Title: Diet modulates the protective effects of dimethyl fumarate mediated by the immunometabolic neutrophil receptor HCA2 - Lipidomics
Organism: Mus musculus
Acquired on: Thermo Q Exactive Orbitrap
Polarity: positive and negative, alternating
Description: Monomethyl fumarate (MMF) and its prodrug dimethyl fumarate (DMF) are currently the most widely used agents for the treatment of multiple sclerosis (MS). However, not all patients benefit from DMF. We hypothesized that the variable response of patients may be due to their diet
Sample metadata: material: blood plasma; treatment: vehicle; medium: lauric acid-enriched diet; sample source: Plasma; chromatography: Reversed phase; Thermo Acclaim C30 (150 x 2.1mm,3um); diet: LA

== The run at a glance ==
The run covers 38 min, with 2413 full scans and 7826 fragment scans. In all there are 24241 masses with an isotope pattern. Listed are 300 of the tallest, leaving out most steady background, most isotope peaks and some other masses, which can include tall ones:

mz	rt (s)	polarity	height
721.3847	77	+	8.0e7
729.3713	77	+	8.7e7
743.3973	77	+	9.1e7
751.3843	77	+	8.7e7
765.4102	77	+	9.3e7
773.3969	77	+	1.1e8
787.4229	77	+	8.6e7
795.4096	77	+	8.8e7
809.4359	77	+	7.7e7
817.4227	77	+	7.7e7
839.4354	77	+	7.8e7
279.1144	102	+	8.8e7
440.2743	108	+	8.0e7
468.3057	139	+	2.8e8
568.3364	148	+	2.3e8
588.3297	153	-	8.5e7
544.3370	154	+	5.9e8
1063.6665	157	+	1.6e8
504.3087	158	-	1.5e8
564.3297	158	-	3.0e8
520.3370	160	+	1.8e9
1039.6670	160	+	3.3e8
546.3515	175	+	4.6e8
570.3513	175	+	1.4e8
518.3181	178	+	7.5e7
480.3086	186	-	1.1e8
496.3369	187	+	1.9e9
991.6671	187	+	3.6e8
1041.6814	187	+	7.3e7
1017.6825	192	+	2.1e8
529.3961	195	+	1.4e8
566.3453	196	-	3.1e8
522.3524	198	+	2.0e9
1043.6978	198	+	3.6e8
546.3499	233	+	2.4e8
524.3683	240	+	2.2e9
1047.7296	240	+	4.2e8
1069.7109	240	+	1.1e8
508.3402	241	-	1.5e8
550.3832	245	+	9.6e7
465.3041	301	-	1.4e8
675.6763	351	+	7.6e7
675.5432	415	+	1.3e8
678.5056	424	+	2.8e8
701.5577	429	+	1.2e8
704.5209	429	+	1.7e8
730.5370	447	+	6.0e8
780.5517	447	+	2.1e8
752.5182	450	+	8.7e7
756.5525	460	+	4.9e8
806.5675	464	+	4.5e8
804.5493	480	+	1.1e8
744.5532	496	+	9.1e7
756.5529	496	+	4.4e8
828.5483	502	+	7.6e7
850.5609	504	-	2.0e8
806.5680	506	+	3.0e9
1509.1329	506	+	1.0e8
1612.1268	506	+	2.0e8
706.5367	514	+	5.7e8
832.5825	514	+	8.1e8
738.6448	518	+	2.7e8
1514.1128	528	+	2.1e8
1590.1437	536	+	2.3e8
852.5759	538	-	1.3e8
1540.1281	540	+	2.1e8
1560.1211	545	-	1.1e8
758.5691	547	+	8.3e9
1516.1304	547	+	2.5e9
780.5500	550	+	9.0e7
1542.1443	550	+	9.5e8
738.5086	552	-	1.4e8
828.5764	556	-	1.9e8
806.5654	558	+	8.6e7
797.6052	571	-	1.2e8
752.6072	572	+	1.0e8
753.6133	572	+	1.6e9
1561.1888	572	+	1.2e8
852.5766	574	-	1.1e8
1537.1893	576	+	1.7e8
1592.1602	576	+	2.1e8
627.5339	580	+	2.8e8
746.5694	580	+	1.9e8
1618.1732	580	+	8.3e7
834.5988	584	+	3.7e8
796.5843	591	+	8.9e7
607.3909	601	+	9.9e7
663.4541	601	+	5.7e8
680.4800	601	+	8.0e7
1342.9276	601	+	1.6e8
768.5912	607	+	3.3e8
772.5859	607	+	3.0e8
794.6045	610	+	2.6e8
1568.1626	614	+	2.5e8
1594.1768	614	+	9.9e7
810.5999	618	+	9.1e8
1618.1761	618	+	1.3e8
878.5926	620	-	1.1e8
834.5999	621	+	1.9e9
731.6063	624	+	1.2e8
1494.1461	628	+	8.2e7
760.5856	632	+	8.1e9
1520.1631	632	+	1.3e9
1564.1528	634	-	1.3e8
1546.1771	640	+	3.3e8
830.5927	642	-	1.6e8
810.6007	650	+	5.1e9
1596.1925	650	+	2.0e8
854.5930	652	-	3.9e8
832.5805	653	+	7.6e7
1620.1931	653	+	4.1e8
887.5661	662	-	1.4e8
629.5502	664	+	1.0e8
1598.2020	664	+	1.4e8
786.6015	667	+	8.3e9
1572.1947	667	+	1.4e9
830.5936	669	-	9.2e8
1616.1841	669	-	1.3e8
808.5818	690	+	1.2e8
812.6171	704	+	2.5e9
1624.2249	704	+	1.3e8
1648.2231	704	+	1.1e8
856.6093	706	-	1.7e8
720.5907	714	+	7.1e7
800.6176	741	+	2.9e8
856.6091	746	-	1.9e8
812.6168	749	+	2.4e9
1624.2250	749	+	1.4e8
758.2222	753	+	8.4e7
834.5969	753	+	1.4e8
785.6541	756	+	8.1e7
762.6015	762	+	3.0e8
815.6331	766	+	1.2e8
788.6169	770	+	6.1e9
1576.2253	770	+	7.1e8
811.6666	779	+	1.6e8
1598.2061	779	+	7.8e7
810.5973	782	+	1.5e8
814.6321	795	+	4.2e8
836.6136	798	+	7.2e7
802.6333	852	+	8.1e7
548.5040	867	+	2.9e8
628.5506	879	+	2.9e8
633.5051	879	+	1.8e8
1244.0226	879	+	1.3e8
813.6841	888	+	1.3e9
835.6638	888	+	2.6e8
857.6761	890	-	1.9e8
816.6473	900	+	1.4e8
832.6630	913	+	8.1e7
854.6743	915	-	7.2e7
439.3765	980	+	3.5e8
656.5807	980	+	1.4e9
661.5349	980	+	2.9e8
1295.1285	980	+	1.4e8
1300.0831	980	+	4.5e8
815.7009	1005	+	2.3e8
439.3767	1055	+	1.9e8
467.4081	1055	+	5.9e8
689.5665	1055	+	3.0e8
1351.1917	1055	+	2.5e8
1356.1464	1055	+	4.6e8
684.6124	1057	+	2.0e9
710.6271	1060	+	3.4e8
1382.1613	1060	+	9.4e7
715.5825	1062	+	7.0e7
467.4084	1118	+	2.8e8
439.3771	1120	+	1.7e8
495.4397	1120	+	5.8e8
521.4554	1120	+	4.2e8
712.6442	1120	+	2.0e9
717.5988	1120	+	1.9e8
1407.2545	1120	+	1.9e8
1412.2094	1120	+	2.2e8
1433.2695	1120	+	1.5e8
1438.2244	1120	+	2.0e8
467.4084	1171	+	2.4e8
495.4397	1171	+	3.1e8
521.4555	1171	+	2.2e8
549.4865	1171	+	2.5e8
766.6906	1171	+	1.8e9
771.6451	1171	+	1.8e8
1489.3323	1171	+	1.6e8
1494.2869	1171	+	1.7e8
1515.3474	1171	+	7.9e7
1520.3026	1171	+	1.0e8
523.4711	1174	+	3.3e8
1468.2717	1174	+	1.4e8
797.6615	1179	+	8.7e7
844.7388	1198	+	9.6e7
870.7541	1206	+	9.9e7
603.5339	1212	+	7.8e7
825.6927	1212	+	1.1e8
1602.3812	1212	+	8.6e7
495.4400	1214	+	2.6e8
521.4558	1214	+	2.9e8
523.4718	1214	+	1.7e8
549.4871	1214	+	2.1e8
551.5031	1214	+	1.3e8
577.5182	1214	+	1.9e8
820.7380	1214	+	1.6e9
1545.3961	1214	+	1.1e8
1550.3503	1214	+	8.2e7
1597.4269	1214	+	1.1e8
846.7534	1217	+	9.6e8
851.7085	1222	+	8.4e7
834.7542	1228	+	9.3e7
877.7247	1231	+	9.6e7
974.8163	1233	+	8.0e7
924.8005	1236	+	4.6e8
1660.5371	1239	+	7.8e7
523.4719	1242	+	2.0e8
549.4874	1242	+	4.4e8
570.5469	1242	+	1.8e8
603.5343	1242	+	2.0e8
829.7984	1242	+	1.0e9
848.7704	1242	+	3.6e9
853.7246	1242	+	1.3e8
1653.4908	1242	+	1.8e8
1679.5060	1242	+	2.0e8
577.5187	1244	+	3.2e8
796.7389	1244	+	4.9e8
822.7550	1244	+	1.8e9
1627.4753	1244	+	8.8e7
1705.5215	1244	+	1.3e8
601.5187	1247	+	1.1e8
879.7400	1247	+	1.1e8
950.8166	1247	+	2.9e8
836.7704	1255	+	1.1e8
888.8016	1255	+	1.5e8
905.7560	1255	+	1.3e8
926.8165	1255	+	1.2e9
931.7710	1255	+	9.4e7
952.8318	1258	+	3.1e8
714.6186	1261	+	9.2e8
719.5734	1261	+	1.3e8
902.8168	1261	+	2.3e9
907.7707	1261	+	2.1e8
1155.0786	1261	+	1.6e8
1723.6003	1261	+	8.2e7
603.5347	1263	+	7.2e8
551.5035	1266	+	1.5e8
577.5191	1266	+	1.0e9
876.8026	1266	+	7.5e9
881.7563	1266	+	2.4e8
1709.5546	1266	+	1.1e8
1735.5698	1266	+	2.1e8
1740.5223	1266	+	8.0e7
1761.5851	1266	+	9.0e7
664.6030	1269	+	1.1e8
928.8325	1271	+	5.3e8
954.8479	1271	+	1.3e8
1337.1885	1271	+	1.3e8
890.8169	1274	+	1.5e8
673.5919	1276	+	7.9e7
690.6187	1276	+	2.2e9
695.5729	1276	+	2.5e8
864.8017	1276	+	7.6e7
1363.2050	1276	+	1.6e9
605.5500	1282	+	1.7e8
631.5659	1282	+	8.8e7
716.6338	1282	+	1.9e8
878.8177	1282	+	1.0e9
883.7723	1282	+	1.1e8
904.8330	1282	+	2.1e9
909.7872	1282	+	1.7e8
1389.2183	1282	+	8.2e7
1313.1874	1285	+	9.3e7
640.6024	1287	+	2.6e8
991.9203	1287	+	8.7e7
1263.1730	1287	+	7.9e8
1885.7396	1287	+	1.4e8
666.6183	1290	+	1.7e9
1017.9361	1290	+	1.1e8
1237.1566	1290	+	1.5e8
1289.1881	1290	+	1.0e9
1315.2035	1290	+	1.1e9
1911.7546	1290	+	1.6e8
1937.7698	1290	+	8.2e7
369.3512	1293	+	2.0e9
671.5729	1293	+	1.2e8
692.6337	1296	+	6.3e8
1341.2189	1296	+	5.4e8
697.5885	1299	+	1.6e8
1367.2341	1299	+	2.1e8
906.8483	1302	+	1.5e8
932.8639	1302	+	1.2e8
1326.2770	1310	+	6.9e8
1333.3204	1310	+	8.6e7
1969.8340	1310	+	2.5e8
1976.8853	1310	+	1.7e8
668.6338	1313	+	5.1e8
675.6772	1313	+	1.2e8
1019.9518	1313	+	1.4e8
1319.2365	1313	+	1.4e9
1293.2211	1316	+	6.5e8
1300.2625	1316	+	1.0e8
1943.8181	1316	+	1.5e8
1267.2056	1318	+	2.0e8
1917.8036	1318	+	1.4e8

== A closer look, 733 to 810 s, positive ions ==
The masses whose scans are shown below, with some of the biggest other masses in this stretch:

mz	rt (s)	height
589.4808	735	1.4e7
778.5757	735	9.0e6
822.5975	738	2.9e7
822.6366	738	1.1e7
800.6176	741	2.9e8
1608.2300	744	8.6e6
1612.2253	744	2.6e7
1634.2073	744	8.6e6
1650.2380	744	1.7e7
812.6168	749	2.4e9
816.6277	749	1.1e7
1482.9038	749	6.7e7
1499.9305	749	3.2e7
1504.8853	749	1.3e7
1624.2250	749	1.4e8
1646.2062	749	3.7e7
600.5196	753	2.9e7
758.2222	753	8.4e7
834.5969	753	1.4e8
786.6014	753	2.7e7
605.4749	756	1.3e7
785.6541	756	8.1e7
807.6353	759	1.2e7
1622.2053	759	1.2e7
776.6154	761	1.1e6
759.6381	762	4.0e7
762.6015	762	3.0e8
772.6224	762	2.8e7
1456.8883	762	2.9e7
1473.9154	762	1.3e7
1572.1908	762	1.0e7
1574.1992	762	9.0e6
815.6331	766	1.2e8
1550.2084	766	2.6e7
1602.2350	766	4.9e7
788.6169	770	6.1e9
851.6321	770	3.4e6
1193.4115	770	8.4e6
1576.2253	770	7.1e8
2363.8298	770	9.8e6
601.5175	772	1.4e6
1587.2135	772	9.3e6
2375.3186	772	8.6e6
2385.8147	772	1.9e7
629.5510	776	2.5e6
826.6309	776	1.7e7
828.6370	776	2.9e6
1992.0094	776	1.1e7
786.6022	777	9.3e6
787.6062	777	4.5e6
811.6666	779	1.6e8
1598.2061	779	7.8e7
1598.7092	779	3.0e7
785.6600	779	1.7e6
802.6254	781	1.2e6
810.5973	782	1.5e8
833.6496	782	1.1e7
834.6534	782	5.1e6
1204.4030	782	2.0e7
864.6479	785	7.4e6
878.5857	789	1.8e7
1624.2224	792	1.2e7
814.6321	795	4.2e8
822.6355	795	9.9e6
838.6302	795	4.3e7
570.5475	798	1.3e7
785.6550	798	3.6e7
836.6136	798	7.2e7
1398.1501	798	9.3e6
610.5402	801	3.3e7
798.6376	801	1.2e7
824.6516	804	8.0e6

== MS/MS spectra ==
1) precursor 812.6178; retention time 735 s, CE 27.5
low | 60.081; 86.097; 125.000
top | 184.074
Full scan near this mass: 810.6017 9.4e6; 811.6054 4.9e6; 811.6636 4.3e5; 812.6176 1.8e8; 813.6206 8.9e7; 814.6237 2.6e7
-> [M+H]+ of PC 38:3, C46H86NO8P.
Peak formulas, by exact mass: 184.074 C5H15NO4P+

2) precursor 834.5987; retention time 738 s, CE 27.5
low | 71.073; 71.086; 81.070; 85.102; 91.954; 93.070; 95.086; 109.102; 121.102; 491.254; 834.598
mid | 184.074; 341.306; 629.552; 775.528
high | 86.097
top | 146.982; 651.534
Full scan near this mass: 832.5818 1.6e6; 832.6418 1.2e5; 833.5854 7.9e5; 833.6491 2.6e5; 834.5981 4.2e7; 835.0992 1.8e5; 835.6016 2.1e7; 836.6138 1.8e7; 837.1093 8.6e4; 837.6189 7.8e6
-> Appears at about the same time as scan 1, and together they fit one molecule, C46H86NO8P, as [M+H]+ there and [M+Na]+ here. That would make the ion C46H86NNaO8P+.
Peak formulas, by exact mass: 81.070 C6H9+; 86.097 C5H12N+; 146.982 C2H5NaO4P+; 341.306 C21H41O3+; 491.254 C25H41NaO6P+; 775.528 C43H77NaO8P+ (loss of C3H9N); 834.598 C46H86NNaO8P+ precursor

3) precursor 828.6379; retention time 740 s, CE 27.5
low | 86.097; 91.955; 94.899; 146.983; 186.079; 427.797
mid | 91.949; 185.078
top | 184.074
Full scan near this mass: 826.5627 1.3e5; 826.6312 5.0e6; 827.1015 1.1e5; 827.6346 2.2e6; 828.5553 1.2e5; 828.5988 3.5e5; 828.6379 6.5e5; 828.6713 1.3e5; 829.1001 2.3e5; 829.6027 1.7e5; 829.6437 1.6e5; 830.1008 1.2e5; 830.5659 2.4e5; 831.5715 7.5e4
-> Tentative composition C47H89NO8P+. The spectrum may be mixed.

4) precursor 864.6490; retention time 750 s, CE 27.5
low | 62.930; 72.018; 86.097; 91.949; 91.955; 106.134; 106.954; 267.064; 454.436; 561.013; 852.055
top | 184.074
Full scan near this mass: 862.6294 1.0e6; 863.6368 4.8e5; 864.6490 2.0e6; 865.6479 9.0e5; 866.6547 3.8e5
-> [M+H]+ of PC 42:5, C50H90NO8P (rule-based lipid annotation).
Peak formulas, by exact mass: 86.097 C5H12N+; 184.074 C5H15NO4P+

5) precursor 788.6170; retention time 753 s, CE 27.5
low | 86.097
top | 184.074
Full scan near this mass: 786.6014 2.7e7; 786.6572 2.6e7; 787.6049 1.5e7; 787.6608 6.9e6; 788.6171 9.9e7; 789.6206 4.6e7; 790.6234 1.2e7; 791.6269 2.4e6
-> Ion C44H87NO8P+, likely [M+H]+ of C44H86NO8P; structure open. Class: Glycerophospholipids.
Peak formulas, by exact mass: 184.074 C5H15NO4P+

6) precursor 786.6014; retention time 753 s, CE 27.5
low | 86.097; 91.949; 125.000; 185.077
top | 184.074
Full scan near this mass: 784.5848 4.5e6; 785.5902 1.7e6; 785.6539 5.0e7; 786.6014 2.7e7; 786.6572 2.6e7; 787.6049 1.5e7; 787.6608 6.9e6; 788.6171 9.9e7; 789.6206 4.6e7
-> Fragments are those of a phosphatidylcholine. Mass fits PC 36:2, C44H84NO8P, as [M+H]+.
Peak formulas, by exact mass: 86.097 C5H12N+; 184.074 C5H15NO4P+

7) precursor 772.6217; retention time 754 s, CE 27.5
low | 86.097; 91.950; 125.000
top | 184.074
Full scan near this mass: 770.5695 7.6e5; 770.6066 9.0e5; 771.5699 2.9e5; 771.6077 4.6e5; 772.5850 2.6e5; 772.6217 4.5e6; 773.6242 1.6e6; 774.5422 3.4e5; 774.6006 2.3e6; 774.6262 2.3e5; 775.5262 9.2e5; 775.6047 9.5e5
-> [M+H]+ of PC O-36:2, C44H86NO7P.
Peak formulas, by exact mass: 184.074 C5H15NO4P+

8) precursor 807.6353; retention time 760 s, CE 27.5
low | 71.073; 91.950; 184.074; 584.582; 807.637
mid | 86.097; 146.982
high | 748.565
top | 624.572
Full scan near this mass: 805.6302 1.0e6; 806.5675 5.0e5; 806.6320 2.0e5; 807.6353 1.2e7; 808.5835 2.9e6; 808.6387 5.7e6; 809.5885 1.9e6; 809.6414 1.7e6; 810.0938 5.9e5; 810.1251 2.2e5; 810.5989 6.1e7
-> [M+Na]+ of SM 40:2;O2, C45H89N2O6P.
Peak formulas, by exact mass: 86.097 C5H12N+; 146.982 C2H5NaO4P+; 748.565 C42H80NNaO6P+ (loss of C3H9N); 807.637 C45H89N2NaO6P+ precursor

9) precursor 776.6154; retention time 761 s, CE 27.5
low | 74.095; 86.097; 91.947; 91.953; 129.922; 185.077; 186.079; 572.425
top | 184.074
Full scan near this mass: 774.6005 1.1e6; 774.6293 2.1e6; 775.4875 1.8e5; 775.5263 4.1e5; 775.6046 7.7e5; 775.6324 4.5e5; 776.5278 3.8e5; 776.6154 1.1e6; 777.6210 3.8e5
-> Level 3: PC 35:0 | C43H86NO8P | [M+H]+.
Peak formulas, by exact mass: 184.074 C5H15NO4P+

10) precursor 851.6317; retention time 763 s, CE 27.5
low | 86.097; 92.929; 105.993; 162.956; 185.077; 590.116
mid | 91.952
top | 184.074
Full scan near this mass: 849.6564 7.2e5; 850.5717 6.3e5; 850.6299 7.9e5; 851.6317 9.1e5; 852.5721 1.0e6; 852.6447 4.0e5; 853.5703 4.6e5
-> Tentative composition C46H89N2NaO8P+. This ion alone may not settle the call.
Peak formulas, by exact mass: 86.097 C5H12N+

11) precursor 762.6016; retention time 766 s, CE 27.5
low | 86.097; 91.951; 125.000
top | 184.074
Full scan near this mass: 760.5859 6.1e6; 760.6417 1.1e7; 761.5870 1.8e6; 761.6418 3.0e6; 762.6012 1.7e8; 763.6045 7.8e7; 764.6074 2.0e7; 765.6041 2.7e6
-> [M+H]+ of PC 34:0, C42H84NO8P.
Peak formulas, by exact mass: 184.074 C5H15NO4P+

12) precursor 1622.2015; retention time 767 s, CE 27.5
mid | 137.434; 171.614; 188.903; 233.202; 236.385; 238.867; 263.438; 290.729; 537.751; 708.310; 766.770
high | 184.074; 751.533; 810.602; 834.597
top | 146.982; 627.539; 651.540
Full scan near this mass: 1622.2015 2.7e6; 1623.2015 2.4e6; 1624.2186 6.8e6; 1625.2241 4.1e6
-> Tentative composition C90H172N2NaO16P2+. This ion alone may not settle the call. Much of the strong signal is not assigned to this ion.

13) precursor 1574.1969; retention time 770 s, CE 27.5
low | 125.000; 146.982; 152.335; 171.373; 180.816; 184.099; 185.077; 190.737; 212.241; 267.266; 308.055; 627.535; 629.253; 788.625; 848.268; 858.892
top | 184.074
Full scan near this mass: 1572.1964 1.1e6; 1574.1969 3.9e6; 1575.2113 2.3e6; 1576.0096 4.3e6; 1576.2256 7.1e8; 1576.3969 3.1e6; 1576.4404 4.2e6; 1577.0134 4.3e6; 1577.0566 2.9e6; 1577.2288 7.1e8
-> Likely the lipid PC 35:0 (C43H86NO8P, [2M+Na]+). This ion alone may not settle the call.
Peak formulas, by exact mass: 146.982 C2H5NaO4P+

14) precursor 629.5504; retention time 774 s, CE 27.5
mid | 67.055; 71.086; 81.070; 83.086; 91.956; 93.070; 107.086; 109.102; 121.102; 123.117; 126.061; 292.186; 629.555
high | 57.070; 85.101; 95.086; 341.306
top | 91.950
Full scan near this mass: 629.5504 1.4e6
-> Low-mass fragments fit 123.117 C9H15+, 121.102 C9H13+, 109.102 C8H13+, 107.086 C8H11+, 95.086 C7H11+, 93.070 C7H9+, 85.101 C6H13+, 83.086 C6H11+, 81.070 C6H9+, 71.086 C5H11+, 67.055 C5H7+, 57.070 C4H9+.

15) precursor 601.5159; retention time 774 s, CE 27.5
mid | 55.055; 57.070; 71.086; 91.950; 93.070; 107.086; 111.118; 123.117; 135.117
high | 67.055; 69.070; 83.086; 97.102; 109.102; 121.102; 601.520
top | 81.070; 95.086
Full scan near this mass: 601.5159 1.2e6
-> Ion C39H69O4+, likely [M+H-H2O]+ of C39H70O5; structure open.
Peak formulas, by exact mass: 55.055 C4H7+; 57.070 C4H9+; 67.055 C5H7+; 69.070 C5H9+; 71.086 C5H11+; 81.070 C6H9+; 83.086 C6H11+; 93.070 C7H9+; 95.086 C7H11+; 97.102 C7H13+; 107.086 C8H11+; 109.102 C8H13+; 111.118 C8H15+; 121.102 C9H13+; 123.117 C9H15+; 135.117 C10H15+; 601.520 C39H69O4+ precursor

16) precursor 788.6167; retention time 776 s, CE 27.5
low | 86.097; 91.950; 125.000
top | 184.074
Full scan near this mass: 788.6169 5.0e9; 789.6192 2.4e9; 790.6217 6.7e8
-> Ion C44H87NO8P+, likely [M+H]+ of C44H86NO8P; structure open.
Peak formulas, by exact mass: 86.097 C5H12N+; 184.074 C5H15NO4P+

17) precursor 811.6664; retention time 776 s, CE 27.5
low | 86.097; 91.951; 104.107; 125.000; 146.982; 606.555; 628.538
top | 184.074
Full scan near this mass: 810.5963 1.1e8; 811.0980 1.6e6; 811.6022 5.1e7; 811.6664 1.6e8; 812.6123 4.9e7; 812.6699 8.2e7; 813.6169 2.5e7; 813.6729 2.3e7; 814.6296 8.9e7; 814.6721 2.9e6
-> [M+H]+ of SM 42:3;O2, C47H91N2O6P.
Peak formulas, by exact mass: 86.097 C5H12N+; 184.074 C5H15NO4P+

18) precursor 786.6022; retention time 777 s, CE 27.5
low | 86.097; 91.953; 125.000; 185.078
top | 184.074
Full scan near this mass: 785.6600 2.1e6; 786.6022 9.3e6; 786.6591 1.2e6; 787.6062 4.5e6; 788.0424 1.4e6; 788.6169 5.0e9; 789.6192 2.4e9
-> phosphatidylcholine; PC 36:2; C44H84NO8P; [M+H]+.
Peak formulas, by exact mass: 86.097 C5H12N+; 184.074 C5H15NO4P+

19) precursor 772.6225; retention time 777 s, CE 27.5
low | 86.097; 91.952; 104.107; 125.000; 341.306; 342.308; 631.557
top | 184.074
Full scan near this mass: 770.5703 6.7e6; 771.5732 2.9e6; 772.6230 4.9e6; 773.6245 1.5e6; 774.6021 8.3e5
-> ether phosphatidylcholine; PC O-36:2; C44H86NO7P; [M+H]+.
Peak formulas, by exact mass: 184.074 C5H15NO4P+

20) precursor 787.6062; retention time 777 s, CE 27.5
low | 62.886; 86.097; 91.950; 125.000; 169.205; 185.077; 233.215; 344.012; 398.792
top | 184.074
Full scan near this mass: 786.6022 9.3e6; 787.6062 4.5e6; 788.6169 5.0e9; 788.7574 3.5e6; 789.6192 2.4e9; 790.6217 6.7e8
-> The ion is C44H85NO8P+. What was isolated is the M+1 isotope of that ion.

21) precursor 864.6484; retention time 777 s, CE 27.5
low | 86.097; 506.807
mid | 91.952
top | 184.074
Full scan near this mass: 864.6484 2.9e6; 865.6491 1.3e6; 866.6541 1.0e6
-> Ion C50H91NO8P+, likely [M+H]+ of C50H90NO8P; structure open.
Peak formulas, by exact mass: 184.074 C5H15NO4P+

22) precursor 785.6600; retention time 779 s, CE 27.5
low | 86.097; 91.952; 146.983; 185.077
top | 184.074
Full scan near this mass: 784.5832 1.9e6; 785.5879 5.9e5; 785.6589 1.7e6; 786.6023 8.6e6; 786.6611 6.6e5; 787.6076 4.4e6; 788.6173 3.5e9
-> Likely the lipid SM 40:2;O2 (C45H89N2O6P, [M+H]+).
Peak formulas, by exact mass: 184.074 C5H15NO4P+

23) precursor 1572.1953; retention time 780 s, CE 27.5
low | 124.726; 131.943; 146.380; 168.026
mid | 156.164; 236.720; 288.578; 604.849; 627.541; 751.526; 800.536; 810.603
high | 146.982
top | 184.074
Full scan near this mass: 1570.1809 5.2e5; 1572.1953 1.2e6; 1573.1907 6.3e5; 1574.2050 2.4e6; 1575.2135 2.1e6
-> The ion is C88H169N2O16P2+. This ion alone may not settle the call. Much of the strong signal is not assigned to this ion.

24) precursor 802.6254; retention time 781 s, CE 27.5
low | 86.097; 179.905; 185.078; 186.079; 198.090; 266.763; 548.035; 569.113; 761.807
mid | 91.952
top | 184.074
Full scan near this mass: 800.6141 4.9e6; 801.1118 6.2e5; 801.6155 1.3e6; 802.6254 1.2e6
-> Tentative composition C45H87NO8P+.

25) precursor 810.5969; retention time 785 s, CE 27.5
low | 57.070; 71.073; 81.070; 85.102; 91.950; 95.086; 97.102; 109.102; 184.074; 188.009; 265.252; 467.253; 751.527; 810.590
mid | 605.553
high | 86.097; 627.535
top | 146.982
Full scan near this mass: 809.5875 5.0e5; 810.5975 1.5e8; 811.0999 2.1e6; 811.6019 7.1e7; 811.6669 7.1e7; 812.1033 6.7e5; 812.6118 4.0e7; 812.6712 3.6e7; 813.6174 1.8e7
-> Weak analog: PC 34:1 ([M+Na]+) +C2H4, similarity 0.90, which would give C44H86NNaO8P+. Low-mass fragments fit 86.097 C5H12N+.

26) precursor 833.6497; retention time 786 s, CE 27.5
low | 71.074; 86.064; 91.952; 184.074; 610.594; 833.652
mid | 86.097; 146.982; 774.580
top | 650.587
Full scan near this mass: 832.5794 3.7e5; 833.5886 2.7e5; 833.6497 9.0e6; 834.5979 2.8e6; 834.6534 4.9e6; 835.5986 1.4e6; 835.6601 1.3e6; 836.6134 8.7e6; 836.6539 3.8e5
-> Appears at about the same time as scan 17, and together they fit one molecule, C47H91N2O6P, as [M+H]+ there and [M+Na]+ here. The ion is then C47H91N2NaO6P+.
Peak formulas, by exact mass: 86.097 C5H12N+; 146.982 C2H5NaO4P+; 774.580 C44H82NNaO6P+ (loss of C3H9N); 833.652 C47H91N2NaO6P+ precursor

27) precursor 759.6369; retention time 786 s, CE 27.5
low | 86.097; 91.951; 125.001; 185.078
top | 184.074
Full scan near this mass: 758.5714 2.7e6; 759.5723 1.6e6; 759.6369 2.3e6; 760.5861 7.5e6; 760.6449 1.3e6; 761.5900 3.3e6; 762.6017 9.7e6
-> sphingomyelin; SM 38:1;O2; C43H87N2O6P; [M+H]+.
Peak formulas, by exact mass: 86.097 C5H12N+; 184.074 C5H15NO4P+

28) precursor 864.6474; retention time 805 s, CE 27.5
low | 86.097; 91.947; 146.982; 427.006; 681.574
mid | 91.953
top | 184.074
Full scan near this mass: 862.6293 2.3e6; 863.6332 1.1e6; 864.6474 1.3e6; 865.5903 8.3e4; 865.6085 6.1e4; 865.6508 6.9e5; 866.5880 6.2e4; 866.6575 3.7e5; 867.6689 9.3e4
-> Ion C50H91NO8P+, likely [M+H]+ of C50H90NO8P; structure open.
Peak formulas, by exact mass: 86.097 C5H12N+; 184.074 C5H15NO4P+

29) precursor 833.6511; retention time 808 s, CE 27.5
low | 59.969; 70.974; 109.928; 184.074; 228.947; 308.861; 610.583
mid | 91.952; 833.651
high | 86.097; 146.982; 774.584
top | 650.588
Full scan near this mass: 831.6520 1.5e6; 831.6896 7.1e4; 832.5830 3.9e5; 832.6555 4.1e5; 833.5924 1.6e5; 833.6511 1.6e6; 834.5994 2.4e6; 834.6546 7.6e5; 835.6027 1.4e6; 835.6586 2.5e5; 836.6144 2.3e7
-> This mass peaks at the same time as that of scan 17, and together they fit one molecule, C47H91N2O6P, as [M+H]+ there and [M+Na]+ here. The ion is then C47H91N2NaO6P+.
Peak formulas, by exact mass: 86.097 C5H12N+; 146.982 C2H5NaO4P+; 774.584 C44H82NNaO6P+ (loss of C3H9N); 833.651 C47H91N2NaO6P+ precursor

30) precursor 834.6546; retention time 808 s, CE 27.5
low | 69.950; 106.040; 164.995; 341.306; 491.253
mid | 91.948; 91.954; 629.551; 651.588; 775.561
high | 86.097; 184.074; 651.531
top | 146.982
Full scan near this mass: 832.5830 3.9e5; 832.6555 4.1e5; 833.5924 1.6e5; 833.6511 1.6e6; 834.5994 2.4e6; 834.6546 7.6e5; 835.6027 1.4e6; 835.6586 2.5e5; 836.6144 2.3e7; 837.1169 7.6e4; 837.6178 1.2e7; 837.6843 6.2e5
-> [M+Na]+ of SM 42:3;O2, C47H91N2O6P. What was isolated is the M+1 isotope of that ion. The spectrum may be mixed.

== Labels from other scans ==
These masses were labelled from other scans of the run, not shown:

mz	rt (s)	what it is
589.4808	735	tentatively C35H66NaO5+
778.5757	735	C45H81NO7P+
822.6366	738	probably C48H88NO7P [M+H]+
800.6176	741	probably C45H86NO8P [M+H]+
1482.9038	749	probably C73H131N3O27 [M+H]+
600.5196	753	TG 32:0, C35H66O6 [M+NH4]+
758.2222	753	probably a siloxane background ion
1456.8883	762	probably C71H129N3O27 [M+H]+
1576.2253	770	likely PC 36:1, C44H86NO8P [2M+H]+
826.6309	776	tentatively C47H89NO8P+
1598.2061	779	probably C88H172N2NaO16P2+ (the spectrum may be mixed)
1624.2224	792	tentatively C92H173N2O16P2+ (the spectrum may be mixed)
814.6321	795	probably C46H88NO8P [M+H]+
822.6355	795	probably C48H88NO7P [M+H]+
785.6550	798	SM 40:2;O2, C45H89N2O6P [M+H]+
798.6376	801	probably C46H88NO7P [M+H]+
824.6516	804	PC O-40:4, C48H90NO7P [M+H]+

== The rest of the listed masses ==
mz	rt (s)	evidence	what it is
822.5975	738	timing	probably [M+Na]+ of the molecule that gives 800.6176 (C45H86NO8P)
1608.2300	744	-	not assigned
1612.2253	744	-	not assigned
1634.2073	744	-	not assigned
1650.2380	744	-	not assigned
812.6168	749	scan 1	PC 38:3, C46H86NO8P [M+H]+
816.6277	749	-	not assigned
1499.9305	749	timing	probably [M+NH4]+ of the molecule that gives 1482.9038 (C73H131N3O27)
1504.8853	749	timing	probably [M+Na]+ of the molecule that gives 1482.9038 (C73H131N3O27)
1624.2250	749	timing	probably [2M+H]+ of the molecule that gives 812.6168 (PC 38:3)
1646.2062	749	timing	probably [2M+Na]+ of the molecule that gives 812.6168 (PC 38:3)
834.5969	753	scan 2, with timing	probably [M+Na]+ of the molecule that gives 812.6168 (PC 38:3)
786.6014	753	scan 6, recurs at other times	PC 36:2, C44H84NO8P [M+H]+ (perhaps background, or a peak's tail)
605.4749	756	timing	probably [M+Na]+ of the molecule that gives 600.5196 (TG 32:0)
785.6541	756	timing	probably [M+H]+ of the molecule that gives 807.6353 (SM 40:2;O2)
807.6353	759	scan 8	SM 40:2;O2, C45H89N2O6P [M+Na]+
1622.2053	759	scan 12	tentatively C90H172N2NaO16P2+ (the spectrum may be mixed)
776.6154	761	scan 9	PC 35:0, C43H86NO8P [M+H]+
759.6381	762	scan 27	SM 38:1;O2, C43H87N2O6P [M+H]+
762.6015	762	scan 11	PC 34:0, C42H84NO8P [M+H]+
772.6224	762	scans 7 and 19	PC O-36:2, C44H86NO7P [M+H]+
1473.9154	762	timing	probably [M+NH4]+ of the molecule that gives 1456.8883 (C71H129N3O27)
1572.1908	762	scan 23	probably C88H169N2O16P2+ (the spectrum may be mixed)
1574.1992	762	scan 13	likely PC 35:0, C43H86NO8P [2M+Na]+
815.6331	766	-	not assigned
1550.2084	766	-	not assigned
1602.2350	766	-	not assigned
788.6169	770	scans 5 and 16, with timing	probably [M+H]+ of the molecule that gives 1576.2253 (likely PC 36:1)
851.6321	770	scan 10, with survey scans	probably an isotope peak of 850.6323, and not the ion that its scan alone suggests
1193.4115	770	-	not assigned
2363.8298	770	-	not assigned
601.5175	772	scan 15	probably C39H70O5 [M+H-H2O]+
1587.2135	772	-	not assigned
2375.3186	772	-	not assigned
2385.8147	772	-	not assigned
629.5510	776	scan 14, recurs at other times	not assigned (perhaps background, or a peak's tail)
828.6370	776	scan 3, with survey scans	probably an isotope peak of 826.6309
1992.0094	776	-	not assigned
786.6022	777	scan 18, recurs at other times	PC 36:2, C44H84NO8P [M+H]+ (perhaps background, or a peak's tail)
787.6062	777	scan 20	perhaps an isotope peak of C44H85NO8P+
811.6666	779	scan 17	SM 42:3;O2, C47H91N2O6P [M+H]+
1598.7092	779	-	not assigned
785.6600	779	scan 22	likely SM 40:2;O2, C45H89N2O6P [M+H]+
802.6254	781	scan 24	perhaps an isotope peak of C45H87NO8P+
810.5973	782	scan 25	not assigned
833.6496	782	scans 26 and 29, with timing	probably [M+Na]+ of the molecule that gives 811.6666 (SM 42:3;O2)
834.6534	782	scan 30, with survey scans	probably an isotope peak of 833.6496
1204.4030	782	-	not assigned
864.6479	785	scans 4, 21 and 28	PC 42:5, C50H90NO8P [M+H]+
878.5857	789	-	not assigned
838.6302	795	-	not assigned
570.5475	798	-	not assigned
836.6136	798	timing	probably [M+Na]+ of the molecule that gives 814.6321 (C46H88NO8P)
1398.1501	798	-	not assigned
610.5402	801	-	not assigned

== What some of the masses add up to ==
- At 741 s, 2 masses probably come from one molecule, C45H86NO8P: 800.6176 [M+H]+ and 822.5975 [M+Na]+.
- At 749 s, 4 masses probably come from one molecule, PC 38:3 (C46H86NO8P): 812.6168 [M+H]+, 834.5969 [M+Na]+, 1624.2250 [2M+H]+ and 1646.2062 [2M+Na]+.
- At 749 s, 3 masses probably come from one molecule, C73H131N3O27: 1482.9038 [M+H]+, 1504.8853 [M+Na]+ and 1499.9305 [M+NH4]+.
- At 753 s, 2 masses probably come from one molecule, TG 32:0 (C35H66O6): 600.5196 [M+NH4]+ and 605.4749 [M+Na]+.
- At 759 s, 2 masses probably come from one molecule, SM 40:2;O2 (C45H89N2O6P): 807.6353 [M+Na]+ and 785.6541 [M+H]+.
- At 762 s, 2 masses probably come from one molecule, C71H129N3O27: 1456.8883 [M+H]+ and 1473.9154 [M+NH4]+.
- At 770 s, 2 masses probably come from one molecule, likely PC 36:1 (C44H86NO8P): 1576.2253 [2M+H]+ and 788.6169 [M+H]+.
- At 779 s, 2 masses probably come from one molecule, SM 42:3;O2 (C47H91N2O6P): 811.6666 [M+H]+ and 833.6496 [M+Na]+.
- At 795 s, 2 masses probably come from one molecule, C46H88NO8P: 814.6321 [M+H]+ and 836.6136 [M+Na]+.